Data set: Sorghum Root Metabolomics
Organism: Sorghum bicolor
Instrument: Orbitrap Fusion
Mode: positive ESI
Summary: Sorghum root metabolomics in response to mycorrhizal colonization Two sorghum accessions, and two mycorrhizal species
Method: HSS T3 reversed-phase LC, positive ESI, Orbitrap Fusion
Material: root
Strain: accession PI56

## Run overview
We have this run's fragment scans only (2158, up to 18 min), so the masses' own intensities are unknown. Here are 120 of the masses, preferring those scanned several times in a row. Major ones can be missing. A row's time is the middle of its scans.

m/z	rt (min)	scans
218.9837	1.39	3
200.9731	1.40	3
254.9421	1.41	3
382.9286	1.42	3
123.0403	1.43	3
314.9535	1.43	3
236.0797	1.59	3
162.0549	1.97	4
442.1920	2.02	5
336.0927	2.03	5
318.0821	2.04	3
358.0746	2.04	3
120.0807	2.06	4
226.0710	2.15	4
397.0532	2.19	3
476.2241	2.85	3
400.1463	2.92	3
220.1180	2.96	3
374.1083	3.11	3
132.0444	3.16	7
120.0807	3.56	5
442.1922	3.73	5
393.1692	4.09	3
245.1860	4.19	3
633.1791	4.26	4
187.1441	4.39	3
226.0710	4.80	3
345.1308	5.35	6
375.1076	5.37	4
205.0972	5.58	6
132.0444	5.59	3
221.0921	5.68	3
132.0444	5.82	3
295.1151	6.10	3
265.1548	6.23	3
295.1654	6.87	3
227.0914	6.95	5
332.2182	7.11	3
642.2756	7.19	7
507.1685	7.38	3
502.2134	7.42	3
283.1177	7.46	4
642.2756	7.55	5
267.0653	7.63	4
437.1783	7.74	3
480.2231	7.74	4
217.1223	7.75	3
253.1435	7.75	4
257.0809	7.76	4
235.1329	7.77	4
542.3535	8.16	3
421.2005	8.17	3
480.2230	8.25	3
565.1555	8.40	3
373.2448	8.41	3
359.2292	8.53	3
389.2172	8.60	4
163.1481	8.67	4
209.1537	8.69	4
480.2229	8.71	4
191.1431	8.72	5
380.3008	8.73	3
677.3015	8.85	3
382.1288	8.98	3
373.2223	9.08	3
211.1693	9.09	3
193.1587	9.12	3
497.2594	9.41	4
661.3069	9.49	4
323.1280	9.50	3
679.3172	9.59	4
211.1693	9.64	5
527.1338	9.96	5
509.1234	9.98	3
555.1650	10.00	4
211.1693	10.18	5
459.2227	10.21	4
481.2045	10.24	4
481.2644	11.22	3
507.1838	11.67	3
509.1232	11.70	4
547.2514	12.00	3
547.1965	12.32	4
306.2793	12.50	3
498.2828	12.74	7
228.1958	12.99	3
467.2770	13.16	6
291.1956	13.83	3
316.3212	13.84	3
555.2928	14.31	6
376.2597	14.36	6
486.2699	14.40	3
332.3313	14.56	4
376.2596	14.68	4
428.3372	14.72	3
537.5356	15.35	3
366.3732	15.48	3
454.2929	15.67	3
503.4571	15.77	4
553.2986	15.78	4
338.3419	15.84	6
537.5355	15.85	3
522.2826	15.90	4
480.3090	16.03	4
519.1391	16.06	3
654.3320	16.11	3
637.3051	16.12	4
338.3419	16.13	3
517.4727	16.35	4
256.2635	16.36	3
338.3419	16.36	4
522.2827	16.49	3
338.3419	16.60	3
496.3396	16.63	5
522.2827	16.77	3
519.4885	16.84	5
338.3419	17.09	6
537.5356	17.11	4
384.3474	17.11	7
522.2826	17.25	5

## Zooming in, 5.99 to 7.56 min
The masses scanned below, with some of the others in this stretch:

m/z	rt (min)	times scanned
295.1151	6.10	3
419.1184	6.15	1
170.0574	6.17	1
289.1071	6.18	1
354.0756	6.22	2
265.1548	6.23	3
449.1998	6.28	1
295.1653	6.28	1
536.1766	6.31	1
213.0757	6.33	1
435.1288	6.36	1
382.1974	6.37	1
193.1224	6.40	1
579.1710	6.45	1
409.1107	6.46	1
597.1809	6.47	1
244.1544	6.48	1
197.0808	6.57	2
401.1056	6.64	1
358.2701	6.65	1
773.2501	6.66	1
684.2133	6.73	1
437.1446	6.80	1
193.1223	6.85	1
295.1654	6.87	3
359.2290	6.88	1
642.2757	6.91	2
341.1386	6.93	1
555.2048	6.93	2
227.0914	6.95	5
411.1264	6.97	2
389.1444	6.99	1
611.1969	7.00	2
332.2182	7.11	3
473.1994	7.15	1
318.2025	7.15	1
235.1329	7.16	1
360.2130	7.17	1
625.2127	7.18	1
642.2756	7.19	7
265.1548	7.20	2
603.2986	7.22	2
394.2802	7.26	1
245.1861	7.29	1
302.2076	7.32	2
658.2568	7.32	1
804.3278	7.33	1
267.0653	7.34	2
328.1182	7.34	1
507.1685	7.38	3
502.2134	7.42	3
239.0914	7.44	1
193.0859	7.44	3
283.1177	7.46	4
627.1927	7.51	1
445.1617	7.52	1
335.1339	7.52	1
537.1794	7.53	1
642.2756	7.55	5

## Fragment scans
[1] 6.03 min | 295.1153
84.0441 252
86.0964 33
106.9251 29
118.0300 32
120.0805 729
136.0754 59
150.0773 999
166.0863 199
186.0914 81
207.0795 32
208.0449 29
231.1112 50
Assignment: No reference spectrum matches. Formula candidates: C11H15N6O4+ 0.21. By mass alone: 150.0773 C6H8N5+, 136.0754 C8H10NO+, 120.0805 C8H10N+, 84.0441 C4H6NO+. Often a marker: 120.0805 (phenylalanine immonium), 84.0441 (glutamate or glutamine fragment); isomers are possible.

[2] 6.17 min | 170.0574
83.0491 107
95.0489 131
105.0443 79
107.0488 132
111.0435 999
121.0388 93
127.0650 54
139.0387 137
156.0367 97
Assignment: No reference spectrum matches. Formula candidates: C4H13NO4P+ 0.21. By mass alone: 139.0387 C7H7O3+, 111.0435 C6H7O2+, 107.0488 C7H7O+, 105.0443 C6H5N2+, 95.0489 C6H7O+.

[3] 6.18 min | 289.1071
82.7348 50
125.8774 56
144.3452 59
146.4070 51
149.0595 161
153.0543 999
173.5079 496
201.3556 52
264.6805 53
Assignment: Likely formula C16H16O5 ([M+H]+, ion C16H17O5+). Estimated probability 0.87.
Fragment ions: m/z 153.0543 C8H9O3+; m/z 149.0595 C9H9O2+

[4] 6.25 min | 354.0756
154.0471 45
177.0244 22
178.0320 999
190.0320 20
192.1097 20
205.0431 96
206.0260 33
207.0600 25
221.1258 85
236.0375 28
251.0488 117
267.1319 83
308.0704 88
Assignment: Ion formula probably C14H16N3O6S+. Estimated probability 0.51.
Fragment ions: m/z 205.0431 C10H9N2OS+; m/z 178.0320 C9H8NOS+
Ranked candidates for C14H15N3O6S [M+H]+: NC(Cc1cc(O)c2c(c1)SCC(C(=O)O)=N2)C(=O)NCC(=O)O (in silico): 12%; other: 88%

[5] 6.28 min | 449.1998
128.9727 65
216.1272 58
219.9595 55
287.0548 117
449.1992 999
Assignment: Ion formula probably C18H34NaO11+. This ion alone may not settle the call.

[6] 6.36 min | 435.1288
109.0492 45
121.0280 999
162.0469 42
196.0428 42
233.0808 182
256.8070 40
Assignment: Ion formula probably C21H23O10+. Estimated probability 0.71.
Fragment ions: m/z 233.0808 C13H13O4+; m/z 121.0280 C7H5O2+; m/z 109.0492 C3H9O4+

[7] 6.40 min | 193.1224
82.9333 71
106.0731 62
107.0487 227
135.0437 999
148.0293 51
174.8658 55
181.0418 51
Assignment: Likely formula C12H16O2 ([M+H]+, ion C12H17O2+). Estimated probability 0.71.
Fragment ions: m/z 135.0437 C8H7O2+; m/z 107.0487 C7H7O+
Ranked candidates for C12H16O2 [M+H]+: Benzyl isovalerate, CC(C)CC(=O)OCc1ccccc1: 13%; other: 87%

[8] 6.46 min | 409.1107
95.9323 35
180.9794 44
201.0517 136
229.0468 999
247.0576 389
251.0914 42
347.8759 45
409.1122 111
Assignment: Ion formula probably C17H22NaO10+. Estimated probability 0.77.
Fragment ions: m/z 409.1122 C17H22NaO10+ (precursor); m/z 251.0914 C13H15O5+; m/z 247.0576 C11H12NaO5+; m/z 229.0468 C11H10NaO4+; m/z 201.0517 C10H10NaO3+

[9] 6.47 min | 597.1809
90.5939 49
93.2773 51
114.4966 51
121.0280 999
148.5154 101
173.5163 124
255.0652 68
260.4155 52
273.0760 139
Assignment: Ion formula probably C27H33O15+. Estimated probability 0.85.
Fragment ions: m/z 121.0280 C7H5O2+

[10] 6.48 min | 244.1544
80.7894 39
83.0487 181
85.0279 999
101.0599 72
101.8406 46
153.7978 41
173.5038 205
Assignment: Ion formula C12H22NO4+; adduct and structure open. Estimated probability 1.00.
Fragment ions: m/z 101.0599 C5H9O2+; m/z 85.0279 C4H5O2+; m/z 83.0487 C5H7O+

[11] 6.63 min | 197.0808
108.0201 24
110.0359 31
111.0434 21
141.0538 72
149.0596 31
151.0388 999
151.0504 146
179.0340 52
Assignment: Tentatively beta-Hydroxypropiovanillone, COc1cc(C(=O)CCO)ccc1O (C10H12O4, [M+H]+). Estimated probability 0.56.
Fragment ions: m/z 151.0388 C8H7O3+; m/z 141.0538 C7H9O3+
Ranked candidates for C10H12O4 [M+H]+: beta-Hydroxypropiovanillone, COc1cc(C(=O)CCO)ccc1O: 56%; Ethyl vanillate, CCOC(=O)c1ccc(O)c(OC)c1: 4%; other: 40%

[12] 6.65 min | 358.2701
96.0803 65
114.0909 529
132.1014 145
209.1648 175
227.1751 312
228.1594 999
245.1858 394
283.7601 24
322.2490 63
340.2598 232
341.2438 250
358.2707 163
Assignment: Likely 6-[6-(6-aminohexanoylamino)hexanoylamino]hexanoic acid, NCCCCCC(=O)NCCCCCC(=O)NCCCCCC(=O)O (C18H35N3O4, [M+H]+). Estimated probability 0.71.
Fragment ions: m/z 358.2707 C18H36N3O4+ (precursor); m/z 245.1858 C12H25N2O3+; m/z 228.1594 C12H22NO3+; m/z 227.1751 C12H23N2O2+; m/z 209.1648 C12H21N2O+; m/z 132.1014 C6H14NO2+; m/z 114.0909 C6H12NO+; m/z 96.0803 C6H10N+
Ranked candidates for C18H35N3O4 [M+H]+: 6-[6-(6-aminohexanoylamino)hexanoylamino]hexanoic acid, NCCCCCC(=O)NCCCCCC(=O)NCCCCCC(=O)O: 71%; other: 29%

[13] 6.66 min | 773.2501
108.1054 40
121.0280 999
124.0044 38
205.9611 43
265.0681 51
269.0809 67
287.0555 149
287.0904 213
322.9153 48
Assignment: Ion formula probably C34H45O20+. Estimated probability 0.88.
Fragment ions: m/z 287.0904 C16H15O5+; m/z 121.0280 C7H5O2+

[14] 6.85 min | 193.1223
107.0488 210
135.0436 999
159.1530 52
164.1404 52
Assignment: Likely formula C12H16O2 ([M+H]+, ion C12H17O2+). Estimated probability 0.89.
Fragment ions: m/z 135.0436 C8H7O2+; m/z 107.0488 C7H7O+
Ranked candidates for C12H16O2 [M+H]+: Benzyl isovalerate, CC(C)CC(=O)OCc1ccccc1: 33%; other: 67%

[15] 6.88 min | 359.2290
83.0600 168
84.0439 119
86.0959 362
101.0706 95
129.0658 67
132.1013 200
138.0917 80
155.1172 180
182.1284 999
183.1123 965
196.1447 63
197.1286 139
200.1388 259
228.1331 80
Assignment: Tentatively Gln-Val-Leu, CC(C)CC(NC(=O)C(NC(=O)C(N)CCC(N)=O)C(C)C)C(=O)O or a related isomer (C16H30N4O5, [M+H]+). Estimated probability 0.52.
Fragment ions: m/z 228.1331 C10H18N3O3+; m/z 200.1388 C9H18N3O2+; m/z 197.1286 C10H17N2O2+; m/z 183.1123 C9H15N2O2+; m/z 182.1284 C9H16N3O+; m/z 155.1172 C8H15N2O+; m/z 138.0917 C8H12NO+; m/z 132.1013 C6H14NO2+; m/z 129.0658 C5H9N2O2+; m/z 101.0706 C4H9N2O+; m/z 86.0959 C5H12N+; m/z 84.0439 C4H6NO+; m/z 83.0600 C4H7N2+
Ranked candidates for C16H30N4O5 [M+H]+: Gln-Val-Leu, CC(C)CC(NC(=O)C(NC(=O)C(N)CCC(N)=O)C(C)C)C(=O)O: 37%; Gln-Val-Ile, CCC(C)C(NC(=O)C(NC(=O)C(N)CCC(N)=O)C(C)C)C(=O)O: 11%; other: 52%

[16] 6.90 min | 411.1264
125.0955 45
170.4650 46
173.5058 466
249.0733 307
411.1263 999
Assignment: Ion formula C17H24NaO10+; adduct and structure open. A better scan would help confirm this.

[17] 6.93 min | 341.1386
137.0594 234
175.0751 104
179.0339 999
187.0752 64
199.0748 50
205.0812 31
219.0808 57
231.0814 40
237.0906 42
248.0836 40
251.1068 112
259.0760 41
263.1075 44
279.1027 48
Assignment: Likely formula C20H20O5 ([M+H]+, ion C20H21O5+). Estimated probability 0.72.
Fragment ions: m/z 237.0906 C16H13O2+; m/z 199.0748 C13H11O2+; m/z 187.0752 C12H11O2+; m/z 179.0339 C9H7O4+; m/z 175.0751 C11H11O2+; m/z 137.0594 C8H9O2+

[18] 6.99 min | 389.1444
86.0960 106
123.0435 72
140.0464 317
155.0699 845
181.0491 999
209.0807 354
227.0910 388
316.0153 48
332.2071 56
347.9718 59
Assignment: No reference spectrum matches. No confident formula. Losses from the precursor: C6H10O5 to 227.0910, C6H12O6 to 209.0807. By mass alone: 155.0699 C8H11O3+, 123.0435 C7H7O2+, 86.0960 C5H12N+.

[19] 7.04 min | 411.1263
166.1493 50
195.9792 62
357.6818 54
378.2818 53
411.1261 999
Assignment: Ion formula probably C17H24NaO10+. A better scan would help confirm this.

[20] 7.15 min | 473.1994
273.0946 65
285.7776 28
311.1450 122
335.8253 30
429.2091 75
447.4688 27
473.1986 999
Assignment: Likely formula C20H34O11 ([M+Na]+, ion C20H34NaO11+). Estimated probability 0.80.
Fragment ions: m/z 473.1986 C20H34NaO11+ (precursor); m/z 429.2091 C19H34NaO9+; m/z 311.1450 C14H24NaO6+

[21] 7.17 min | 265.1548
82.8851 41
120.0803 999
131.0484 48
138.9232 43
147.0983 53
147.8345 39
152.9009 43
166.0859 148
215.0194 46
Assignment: Tentatively 2-(5-aminopentanoylamino)-3-phenylpropanoic acid, NCCCCC(=O)NC(Cc1ccccc1)C(=O)O or a related isomer (C14H20N2O3, [M+H]+). Estimated probability 0.51. Likely class: Carboxylic acids and derivatives.
Fragment ions: m/z 166.0859 C9H12NO2+; m/z 131.0484 C9H7O+; m/z 120.0803 C8H10N+
Ranked candidates for C14H20N2O3 [M+H]+: 2-(5-aminopentanoylamino)-3-phenylpropanoic acid, NCCCCC(=O)NC(Cc1ccccc1)C(=O)O: 23%; 2-(4-aminopentanoylamino)-3-phenylpropanoic acid, CC(N)CCC(=O)NC(Cc1ccccc1)C(=O)O: 11%; 2-[(4-amino-2-methylbutanoyl)amino]-3-phenylpropanoic acid, CC(CCN)C(=O)NC(Cc1ccccc1)C(=O)O: 4%; other: 62%

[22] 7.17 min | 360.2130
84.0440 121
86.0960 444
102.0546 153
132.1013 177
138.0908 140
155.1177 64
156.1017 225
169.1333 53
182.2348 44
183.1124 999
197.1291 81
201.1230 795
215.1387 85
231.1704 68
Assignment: Tentatively Glu-Val-Leu, CC(C)CC(NC(=O)C(NC(=O)C(N)CCC(=O)O)C(C)C)C(=O)O or a related isomer (C16H29N3O6, [M+H]+). Estimated probability 0.51.
Fragment ions: m/z 231.1704 C11H23N2O3+; m/z 215.1387 C10H19N2O3+; m/z 201.1230 C9H17N2O3+; m/z 183.1124 C9H15N2O2+; m/z 169.1333 C9H17N2O+; m/z 156.1017 C8H14NO2+; m/z 155.1177 C8H15N2O+; m/z 138.0908 C8H12NO+; m/z 132.1013 C6H14NO2+; m/z 102.0546 C4H8NO2+; m/z 86.0960 C5H12N+; m/z 84.0440 C4H6NO+
Ranked candidates for C16H29N3O6 [M+H]+: Glu-Val-Leu, CC(C)CC(NC(=O)C(NC(=O)C(N)CCC(=O)O)C(C)C)C(=O)O: 32%; Glu-Val-Ile, CCC(C)C(NC(=O)C(NC(=O)C(N)CCC(=O)O)C(C)C)C(=O)O: 11%; other: 57%

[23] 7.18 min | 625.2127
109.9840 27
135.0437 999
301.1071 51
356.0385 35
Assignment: Ion formula probably C29H37O15+. Estimated probability 0.89.
Fragment ions: m/z 135.0437 C8H7O2+

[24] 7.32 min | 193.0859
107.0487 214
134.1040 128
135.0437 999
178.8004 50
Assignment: Likely formula C11H12O3 ([M+H]+, ion C11H13O3+). Estimated probability 0.91.
Fragment ions: m/z 135.0437 C8H7O2+; m/z 107.0487 C7H7O+
Ranked candidates for C11H12O3 [M+H]+: Helional, CC(C=O)Cc1ccc2c(c1)OCO2: 26%; Piperonyl acetone, CC(=O)CCc1ccc2c(c1)OCO2: 5%; other: 69%

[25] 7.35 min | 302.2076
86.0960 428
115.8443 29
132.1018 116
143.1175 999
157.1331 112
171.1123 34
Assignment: Likely formula C14H27N3O4 ([M+H]+, ion C14H28N3O4+). Estimated probability 0.98.
Fragment ions: m/z 157.1331 C8H17N2O+; m/z 143.1175 C7H15N2O+; m/z 132.1018 C6H14NO2+; m/z 86.0960 C5H12N+
Ranked candidates for C14H27N3O4 [M+H]+: Ala-Val-Leu, CC(C)CC(NC(=O)C(NC(=O)C(C)N)C(C)C)C(=O)O: 9%; Ala-Val-Ile, CCC(C)C(NC(=O)C(NC(=O)C(C)N)C(C)C)C(=O)O: 6%; other: 85%

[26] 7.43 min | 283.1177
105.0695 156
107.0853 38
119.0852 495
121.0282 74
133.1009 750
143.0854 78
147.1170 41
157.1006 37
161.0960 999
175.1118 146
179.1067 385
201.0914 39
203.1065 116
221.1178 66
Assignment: Ion formula C14H19O6+; adduct and structure open. Estimated probability 1.00.
Fragment ions: m/z 203.1065 C13H15O2+; m/z 179.1067 C11H15O2+; m/z 175.1118 C12H15O+; m/z 161.0960 C11H13O+; m/z 147.1170 C11H15+; m/z 143.0854 C11H11+; m/z 133.1009 C10H13+; m/z 121.0282 C7H5O2+; m/z 119.0852 C9H11+; m/z 105.0695 C8H9+

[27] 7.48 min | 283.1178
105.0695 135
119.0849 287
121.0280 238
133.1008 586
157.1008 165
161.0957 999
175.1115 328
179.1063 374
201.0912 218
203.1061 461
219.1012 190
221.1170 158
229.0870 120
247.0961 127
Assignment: Ion formula C14H19O6+; adduct and structure open. Estimated probability 1.00.
Fragment ions: m/z 247.0961 C14H15O4+; m/z 221.1170 C13H17O3+; m/z 219.1012 C13H15O3+; m/z 203.1061 C13H15O2+; m/z 201.0912 C13H13O2+; m/z 179.1063 C11H15O2+; m/z 175.1115 C12H15O+; m/z 161.0957 C11H13O+; m/z 157.1008 C12H13+; m/z 133.1008 C10H13+; m/z 121.0280 C7H5O2+; m/z 119.0849 C9H11+; m/z 105.0695 C8H9+

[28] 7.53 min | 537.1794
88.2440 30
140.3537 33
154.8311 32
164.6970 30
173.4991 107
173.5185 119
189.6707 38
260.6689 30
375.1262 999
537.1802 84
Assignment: Likely formula C20H34O15 ([M+Na]+, ion C20H34NaO15+). This ion alone may not settle the call. Estimated probability 0.86.
Fragment ions: m/z 537.1802 C20H34NaO15+ (precursor); m/z 375.1262 C16H23O10+

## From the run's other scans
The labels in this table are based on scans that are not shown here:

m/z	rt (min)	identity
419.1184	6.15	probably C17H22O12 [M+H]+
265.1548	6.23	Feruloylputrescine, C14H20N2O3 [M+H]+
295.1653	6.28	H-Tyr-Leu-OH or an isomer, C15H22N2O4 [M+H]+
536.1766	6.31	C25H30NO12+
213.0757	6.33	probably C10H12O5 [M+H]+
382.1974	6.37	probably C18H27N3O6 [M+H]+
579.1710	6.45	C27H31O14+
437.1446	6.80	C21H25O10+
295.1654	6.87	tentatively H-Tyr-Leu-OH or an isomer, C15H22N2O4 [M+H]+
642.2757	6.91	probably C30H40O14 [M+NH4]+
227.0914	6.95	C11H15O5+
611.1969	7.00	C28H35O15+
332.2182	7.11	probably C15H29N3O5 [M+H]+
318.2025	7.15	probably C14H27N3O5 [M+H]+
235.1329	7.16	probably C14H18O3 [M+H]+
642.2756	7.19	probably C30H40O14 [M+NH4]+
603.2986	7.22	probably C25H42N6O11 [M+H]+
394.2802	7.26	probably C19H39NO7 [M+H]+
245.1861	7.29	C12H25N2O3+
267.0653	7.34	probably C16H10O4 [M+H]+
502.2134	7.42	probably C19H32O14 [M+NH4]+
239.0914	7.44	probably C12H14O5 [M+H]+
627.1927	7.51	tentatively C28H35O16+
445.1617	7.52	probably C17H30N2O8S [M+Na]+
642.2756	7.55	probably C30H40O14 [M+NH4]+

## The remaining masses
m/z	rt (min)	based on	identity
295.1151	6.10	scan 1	unlabelled
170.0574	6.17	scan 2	unlabelled
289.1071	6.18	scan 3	probably C16H16O5 [M+H]+
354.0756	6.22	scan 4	tentatively C14H16N3O6S+
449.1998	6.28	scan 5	tentatively C18H34NaO11+
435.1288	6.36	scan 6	tentatively C21H23O10+
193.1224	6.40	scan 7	probably C12H16O2 [M+H]+
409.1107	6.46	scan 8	tentatively C17H22NaO10+
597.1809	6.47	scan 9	tentatively C27H33O15+
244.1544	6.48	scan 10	C12H22NO4+
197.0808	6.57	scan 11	tentatively beta-Hydroxypropiovanillone, C10H12O4 [M+H]+
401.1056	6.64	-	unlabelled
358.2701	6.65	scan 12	likely 6-[6-(6-aminohexanoylamino)hexanoylamino]hexanoic acid, C18H35N3O4 [M+H]+, usually a lab contaminant
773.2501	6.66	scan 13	tentatively C34H45O20+
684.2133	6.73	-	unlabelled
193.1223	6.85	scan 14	probably C12H16O2 [M+H]+
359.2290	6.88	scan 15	tentatively Gln-Val-Leu or an isomer, C16H30N4O5 [M+H]+
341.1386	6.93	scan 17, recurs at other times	probably C20H20O5 [M+H]+ (perhaps background, or a peak's tail)
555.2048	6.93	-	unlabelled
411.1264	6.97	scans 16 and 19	probably C17H24NaO10+
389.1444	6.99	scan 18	unlabelled
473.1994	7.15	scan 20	probably C20H34O11 [M+Na]+
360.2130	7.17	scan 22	tentatively Glu-Val-Leu or an isomer, C16H29N3O6 [M+H]+
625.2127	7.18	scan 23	tentatively C29H37O15+
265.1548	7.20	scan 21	tentatively 2-(5-aminopentanoylamino)-3-phenylpropanoic acid or an isomer, C14H20N2O3 [M+H]+
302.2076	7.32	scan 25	probably C14H27N3O4 [M+H]+
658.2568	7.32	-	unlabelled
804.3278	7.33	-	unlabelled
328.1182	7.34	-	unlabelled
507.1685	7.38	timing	probably [M+Na]+ of the molecule that gives 502.2134 (C19H32O14)
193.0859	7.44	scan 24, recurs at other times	probably C11H12O3 [M+H]+ (perhaps background, or a peak's tail)
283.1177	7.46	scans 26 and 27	C14H19O6+
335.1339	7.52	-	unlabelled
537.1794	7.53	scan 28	probably C20H34O15 [M+Na]+

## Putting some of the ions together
- At 7.42 min, 2 masses probably come from one molecule, C19H32O14: 502.2134 [M+NH4]+ and 507.1685 [M+Na]+.